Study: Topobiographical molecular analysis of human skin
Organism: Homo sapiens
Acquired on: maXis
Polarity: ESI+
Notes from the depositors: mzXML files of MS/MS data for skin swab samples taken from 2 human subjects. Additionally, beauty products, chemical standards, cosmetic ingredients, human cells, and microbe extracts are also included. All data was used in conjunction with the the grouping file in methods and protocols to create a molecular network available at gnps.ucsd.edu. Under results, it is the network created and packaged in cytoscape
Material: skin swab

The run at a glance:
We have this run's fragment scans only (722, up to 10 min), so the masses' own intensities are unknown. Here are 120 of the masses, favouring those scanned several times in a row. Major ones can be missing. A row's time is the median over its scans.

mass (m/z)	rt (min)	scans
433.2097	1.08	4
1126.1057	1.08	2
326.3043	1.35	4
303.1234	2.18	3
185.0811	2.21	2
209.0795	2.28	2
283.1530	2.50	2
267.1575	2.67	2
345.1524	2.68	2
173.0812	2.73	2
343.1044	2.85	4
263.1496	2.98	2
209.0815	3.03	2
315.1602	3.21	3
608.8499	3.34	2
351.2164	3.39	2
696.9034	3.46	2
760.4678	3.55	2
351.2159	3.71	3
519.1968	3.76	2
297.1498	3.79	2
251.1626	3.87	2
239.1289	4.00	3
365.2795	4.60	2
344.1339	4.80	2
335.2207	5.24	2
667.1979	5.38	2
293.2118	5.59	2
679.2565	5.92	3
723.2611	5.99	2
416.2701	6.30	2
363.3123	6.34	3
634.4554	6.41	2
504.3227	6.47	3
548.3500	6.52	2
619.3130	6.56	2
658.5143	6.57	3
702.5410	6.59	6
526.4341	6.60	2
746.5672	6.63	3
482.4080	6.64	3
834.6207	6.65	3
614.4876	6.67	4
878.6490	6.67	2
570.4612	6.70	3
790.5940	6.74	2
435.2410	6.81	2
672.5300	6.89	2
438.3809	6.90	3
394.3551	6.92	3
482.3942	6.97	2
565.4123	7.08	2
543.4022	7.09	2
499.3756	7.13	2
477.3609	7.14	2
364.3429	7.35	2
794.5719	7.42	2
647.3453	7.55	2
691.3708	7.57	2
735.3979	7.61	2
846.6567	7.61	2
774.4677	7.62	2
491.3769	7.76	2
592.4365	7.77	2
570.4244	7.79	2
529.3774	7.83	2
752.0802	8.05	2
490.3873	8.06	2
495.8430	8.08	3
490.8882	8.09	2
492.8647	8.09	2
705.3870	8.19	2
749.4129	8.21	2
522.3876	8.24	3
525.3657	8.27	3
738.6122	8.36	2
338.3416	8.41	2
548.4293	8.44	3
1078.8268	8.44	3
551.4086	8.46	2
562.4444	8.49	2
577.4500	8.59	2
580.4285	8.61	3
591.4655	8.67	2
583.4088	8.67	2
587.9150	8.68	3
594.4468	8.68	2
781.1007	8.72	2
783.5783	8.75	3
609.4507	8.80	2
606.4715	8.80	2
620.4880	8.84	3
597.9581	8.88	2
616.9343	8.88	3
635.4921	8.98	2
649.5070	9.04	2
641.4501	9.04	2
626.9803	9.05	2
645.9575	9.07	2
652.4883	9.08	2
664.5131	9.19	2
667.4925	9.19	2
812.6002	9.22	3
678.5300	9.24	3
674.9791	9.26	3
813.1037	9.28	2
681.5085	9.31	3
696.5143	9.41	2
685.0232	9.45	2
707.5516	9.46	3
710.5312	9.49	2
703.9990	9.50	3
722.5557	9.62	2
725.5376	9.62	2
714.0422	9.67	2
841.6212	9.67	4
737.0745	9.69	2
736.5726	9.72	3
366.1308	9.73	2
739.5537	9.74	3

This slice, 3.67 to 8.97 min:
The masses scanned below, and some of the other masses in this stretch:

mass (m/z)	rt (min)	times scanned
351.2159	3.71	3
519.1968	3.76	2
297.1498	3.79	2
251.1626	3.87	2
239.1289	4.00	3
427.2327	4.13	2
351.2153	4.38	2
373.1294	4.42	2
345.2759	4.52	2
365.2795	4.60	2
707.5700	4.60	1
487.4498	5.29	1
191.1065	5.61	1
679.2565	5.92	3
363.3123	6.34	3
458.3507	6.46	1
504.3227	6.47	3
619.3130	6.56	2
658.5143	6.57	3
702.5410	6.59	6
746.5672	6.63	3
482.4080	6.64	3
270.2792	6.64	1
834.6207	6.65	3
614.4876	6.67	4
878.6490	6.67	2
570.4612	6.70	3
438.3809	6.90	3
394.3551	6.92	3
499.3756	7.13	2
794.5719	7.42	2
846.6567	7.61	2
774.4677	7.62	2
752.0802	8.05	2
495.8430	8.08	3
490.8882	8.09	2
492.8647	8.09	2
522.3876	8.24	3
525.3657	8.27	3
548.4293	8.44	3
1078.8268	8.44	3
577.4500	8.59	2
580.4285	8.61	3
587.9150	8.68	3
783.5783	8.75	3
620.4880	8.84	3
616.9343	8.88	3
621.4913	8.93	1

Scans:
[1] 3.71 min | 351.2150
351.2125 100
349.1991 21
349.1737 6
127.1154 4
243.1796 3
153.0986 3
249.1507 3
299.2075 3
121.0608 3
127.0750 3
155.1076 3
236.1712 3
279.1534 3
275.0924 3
Ion formula probably C18H32NaO5+. This ion alone may not settle the call.

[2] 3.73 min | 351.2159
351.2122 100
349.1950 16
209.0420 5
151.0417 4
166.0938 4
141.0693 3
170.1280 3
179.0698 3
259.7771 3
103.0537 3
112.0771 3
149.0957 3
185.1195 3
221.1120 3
Ion formula probably C18H32NaO5+. This ion alone may not settle the call.

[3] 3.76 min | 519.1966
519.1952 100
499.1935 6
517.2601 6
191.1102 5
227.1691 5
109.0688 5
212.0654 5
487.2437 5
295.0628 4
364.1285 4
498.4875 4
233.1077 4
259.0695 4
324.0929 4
Ion formula probably C23H32N2NaO10+. This ion alone may not settle the call. Confidence 0.66.
Peak assignments: 212.0654 = C11H11NNaO2+; 227.1691 = C10H24N2NaO2+; 324.0929 = C11H18NO10+; 519.1952 = C23H32N2NaO10+ (precursor)

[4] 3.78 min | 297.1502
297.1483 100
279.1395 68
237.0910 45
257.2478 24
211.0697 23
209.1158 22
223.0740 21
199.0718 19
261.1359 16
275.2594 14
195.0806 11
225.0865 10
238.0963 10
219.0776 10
Ion formula probably C19H21O3+. Confidence 0.73.
Peak assignments: 195.0806 = C14H11O+; 209.1158 = C12H17O3+ loss of C7H4; 219.0776 = C16H11O+; 223.0740 = C15H11O2+ loss of C4H10O; 237.0910 = C16H13O2+ loss of C3H8O; 279.1395 = C19H19O2+ loss of H2O; 297.1483 = C19H21O3+ (precursor)
Ranked candidates for C19H20O3 [M+H]+: Cryptotanshinone, CC1COC2=C1C(=O)C(=O)c1c2ccc2c1CCCC2(C)C (0.16); CC1CC2=C(O1)c1ccc3c(c1C(=O)C2=O)CCCC3(C)C (0.06); not listed (0.78)

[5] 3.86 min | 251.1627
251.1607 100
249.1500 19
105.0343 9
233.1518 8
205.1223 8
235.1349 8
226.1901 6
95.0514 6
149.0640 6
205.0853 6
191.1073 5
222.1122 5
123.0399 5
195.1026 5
Ion formula probably C15H23O3+. This scan alone may not settle the call.

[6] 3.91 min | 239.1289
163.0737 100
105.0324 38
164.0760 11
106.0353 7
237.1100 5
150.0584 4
Likely formula C13H18O4 ([M+H]+, ion C13H19O4+). Confidence 0.85. Class: Benzene and substituted derivatives. This scan alone may not settle the call.
Peak assignments: 105.0324 = C7H5O+; 163.0737 = C10H11O2+ loss of C3H8O2
Ranked candidates for C13H18O4 [M+H]+: 1-(2-hydroxypropoxy)propan-2-yl benzoate, CC(O)COCC(C)OC(=O)c1ccccc1 (0.16); 1-(1-hydroxypropan-2-yloxy)propan-2-yl benzoate, CC(CO)OCC(C)OC(=O)c1ccccc1 (0.07); 2-(2-hydroxypropoxy)propyl benzoate, CC(O)COC(C)COC(=O)c1ccccc1 (0.07); 3-(3-hydroxypropoxy)propyl benzoate, O=C(OCCCOCCCO)c1ccccc1 (0.05); 2-(1-hydroxypropan-2-yloxy)propyl benzoate, CC(CO)OC(C)COC(=O)c1ccccc1 (0.04); not listed (0.61)

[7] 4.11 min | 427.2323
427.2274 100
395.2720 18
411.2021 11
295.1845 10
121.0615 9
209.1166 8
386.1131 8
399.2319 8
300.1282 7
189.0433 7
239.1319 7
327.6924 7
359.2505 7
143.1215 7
The ion is C20H36NaO8+. This ion alone may not settle the call.

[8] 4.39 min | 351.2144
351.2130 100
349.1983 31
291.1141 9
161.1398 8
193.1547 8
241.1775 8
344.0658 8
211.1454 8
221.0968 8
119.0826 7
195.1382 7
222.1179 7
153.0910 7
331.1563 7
Ion formula probably C18H32NaO5+. This ion alone may not settle the call.

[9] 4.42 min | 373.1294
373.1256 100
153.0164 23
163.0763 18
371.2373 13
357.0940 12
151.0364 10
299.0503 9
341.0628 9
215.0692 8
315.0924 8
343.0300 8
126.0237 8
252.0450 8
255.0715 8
[M+H]+ of C20H20O7; best candidate, uncertain: Sinensetin, COc1ccc(-c2cc(=O)c3c(OC)c(OC)c(OC)cc3o2)cc1OC.

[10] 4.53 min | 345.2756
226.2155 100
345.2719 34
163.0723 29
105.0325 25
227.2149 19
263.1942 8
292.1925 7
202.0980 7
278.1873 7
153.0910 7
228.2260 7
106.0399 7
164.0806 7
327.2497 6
[M+H]+ of C18H36N2O4; probably CCCCCCCCCCCC(=O)NCCN(CCO)CC(=O)O or a near isomer. Confidence 0.73.
Peak assignments: 105.0325 = C7H5O+; 153.0910 = C9H13O2+; 163.0723 = C5H11N2O4+; 226.2155 = C14H28NO+; 263.1942 = C12H27N2O4+ loss of C6H10; 345.2719 = C18H37N2O4+ (precursor)

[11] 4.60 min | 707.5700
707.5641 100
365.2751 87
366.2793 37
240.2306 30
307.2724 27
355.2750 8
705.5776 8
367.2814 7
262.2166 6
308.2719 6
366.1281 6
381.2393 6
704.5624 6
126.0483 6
The ion is C38H76N4NaO6+. Confidence 0.98. Class: Carboxylic acids and derivatives.
Peak assignments: 240.2306 = C15H30NO+; 262.2166 = C17H28NO+; 355.2750 = C23H35N2O+; 707.5641 = C38H76N4NaO6+ (precursor)

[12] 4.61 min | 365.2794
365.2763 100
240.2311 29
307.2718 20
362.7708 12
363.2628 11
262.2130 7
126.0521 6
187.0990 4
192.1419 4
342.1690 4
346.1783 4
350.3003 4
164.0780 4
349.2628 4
[M+Na]+ of C19H38N2O3; a weak lead is Lauramidopropyl betaine, CCCCCCCCCCCC(=O)NCCC[N+](C)(C)CC(=O)[O-] or something close to it.

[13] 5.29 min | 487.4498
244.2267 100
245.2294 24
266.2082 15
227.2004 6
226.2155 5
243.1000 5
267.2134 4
The ion is C28H59N2O4+. Confidence 0.97.
Peak assignments: 226.2155 = C14H28NO+; 227.2004 = C14H27O2+; 244.2267 = C14H30NO2+; 266.2082 = C16H28NO2+

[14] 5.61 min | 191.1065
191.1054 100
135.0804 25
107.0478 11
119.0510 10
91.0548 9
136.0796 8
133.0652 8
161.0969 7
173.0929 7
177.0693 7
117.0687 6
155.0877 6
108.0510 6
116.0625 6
The ion is C12H15O2+. Confidence 0.99.
Peak assignments: 91.0548 = C7H7+; 107.0478 = C7H7O+ loss of C5H8O; 117.0687 = C9H9+ loss of C3H6O2; 133.0652 = C9H9O+ loss of C3H6O; 135.0804 = C9H11O+ loss of C3H4O; 161.0969 = C11H13O+ loss of CH2O; 191.1054 = C12H15O2+ (precursor)
Ranked candidates for C12H14O2 [M+H]+: 2-[(2-prop-2-enylphenoxy)methyl]oxirane, C=CCc1ccccc1OCC1CO1 (0.14); not listed (0.86)

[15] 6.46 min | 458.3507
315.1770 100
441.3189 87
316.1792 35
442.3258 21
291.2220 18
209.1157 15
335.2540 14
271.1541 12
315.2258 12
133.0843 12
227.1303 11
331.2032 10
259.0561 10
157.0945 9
Likely formula C25H44O6 ([M+NH4]+, ion C25H48NO6+). Confidence 0.91.
Peak assignments: 209.1157 = C12H17O3+; 271.1541 = C14H23O5+; 315.1770 = C16H27O6+; 441.3189 = C25H45O6+ loss of NH3
Ranked candidates for C25H44O6 [M+NH4]+: CCCCCCC(C)(C)c1ccc(OCCOCCOCCOCCOCCO)cc1 (0.42); CCCCCCCCCc1ccc(OCCOCCOCCOCCOCCO)cc1 (0.06); CCCCCC(C)(CC)c1ccc(OCCOCCOCCOCCOCCO)cc1 (0.04); not listed (0.48)

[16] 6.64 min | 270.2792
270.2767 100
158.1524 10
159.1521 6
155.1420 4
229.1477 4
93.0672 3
The ion is C17H36NO+. Confidence 0.93.
Peak assignments: 155.1420 = C10H19O+; 158.1524 = C9H20NO+; 270.2767 = C17H36NO+ (precursor)

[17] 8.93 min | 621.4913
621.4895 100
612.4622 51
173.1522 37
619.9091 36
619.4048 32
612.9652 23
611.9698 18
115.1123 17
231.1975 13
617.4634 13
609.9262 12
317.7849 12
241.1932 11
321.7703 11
Ion formula probably C34H69O9+. This ion alone may not settle the call.

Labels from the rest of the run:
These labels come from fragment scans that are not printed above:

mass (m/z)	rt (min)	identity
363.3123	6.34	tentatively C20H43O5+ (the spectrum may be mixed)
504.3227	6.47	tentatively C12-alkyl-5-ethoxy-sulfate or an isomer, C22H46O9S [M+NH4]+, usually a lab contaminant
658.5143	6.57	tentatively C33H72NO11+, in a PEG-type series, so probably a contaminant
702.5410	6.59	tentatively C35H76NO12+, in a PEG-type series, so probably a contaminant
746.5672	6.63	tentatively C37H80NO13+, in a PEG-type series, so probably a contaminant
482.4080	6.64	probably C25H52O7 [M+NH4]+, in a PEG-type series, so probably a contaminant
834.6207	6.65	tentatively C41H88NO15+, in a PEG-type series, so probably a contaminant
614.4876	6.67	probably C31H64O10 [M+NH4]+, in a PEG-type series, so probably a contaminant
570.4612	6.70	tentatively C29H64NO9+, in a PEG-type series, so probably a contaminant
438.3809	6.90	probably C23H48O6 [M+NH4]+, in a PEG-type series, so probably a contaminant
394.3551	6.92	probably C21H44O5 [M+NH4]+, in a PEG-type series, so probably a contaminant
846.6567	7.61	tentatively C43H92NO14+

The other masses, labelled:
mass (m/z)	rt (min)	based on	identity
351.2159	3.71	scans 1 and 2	tentatively C18H32NaO5+
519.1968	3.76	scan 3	tentatively C23H32N2NaO10+
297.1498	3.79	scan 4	tentatively C19H21O3+
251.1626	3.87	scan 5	tentatively C15H23O3+
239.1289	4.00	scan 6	probably C13H18O4 [M+H]+
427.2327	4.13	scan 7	probably C20H36NaO8+
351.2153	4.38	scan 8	tentatively C18H32NaO5+
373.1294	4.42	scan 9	tentatively Sinensetin, C20H20O7 [M+H]+
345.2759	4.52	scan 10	likely CCCCCCCCCCCC(=O)NCCN(CCO)CC(=O)O or an isomer, C18H36N2O4 [M+H]+, usually a lab contaminant
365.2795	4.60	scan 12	tentatively Lauramidopropyl betaine or an isomer, C19H38N2O3 [M+Na]+, usually a lab contaminant
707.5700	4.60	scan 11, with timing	probably [2M+Na]+ of the molecule that gives 365.2795 (tentatively Lauramidopropyl betaine or an isomer), usually a lab contaminant
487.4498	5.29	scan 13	C28H59N2O4+
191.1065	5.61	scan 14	C12H15O2+
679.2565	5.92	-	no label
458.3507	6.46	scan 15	probably C25H44O6 [M+NH4]+
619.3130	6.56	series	likely an ethoxylated polymer, one of a series with steps of C2H4O
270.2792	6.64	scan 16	C17H36NO+
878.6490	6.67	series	likely an ethoxylated polymer, one of a series with steps of C2H4O
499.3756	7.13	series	likely an ethoxylated polymer, one of a series with steps of C2H4O
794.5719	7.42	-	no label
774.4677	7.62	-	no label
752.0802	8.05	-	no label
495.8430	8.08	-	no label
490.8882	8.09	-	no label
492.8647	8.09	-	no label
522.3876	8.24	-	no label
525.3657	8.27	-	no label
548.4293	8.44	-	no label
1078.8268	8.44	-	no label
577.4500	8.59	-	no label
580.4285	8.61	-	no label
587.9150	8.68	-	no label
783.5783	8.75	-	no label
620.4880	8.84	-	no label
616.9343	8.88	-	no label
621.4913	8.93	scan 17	tentatively C34H69O9+

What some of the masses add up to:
- At 4.60 min, 2 masses probably come from one molecule, tentatively Lauramidopropyl betaine or an isomer (C19H38N2O3), usually a lab contaminant: 365.2795 [M+Na]+ and 707.5700 [2M+Na]+.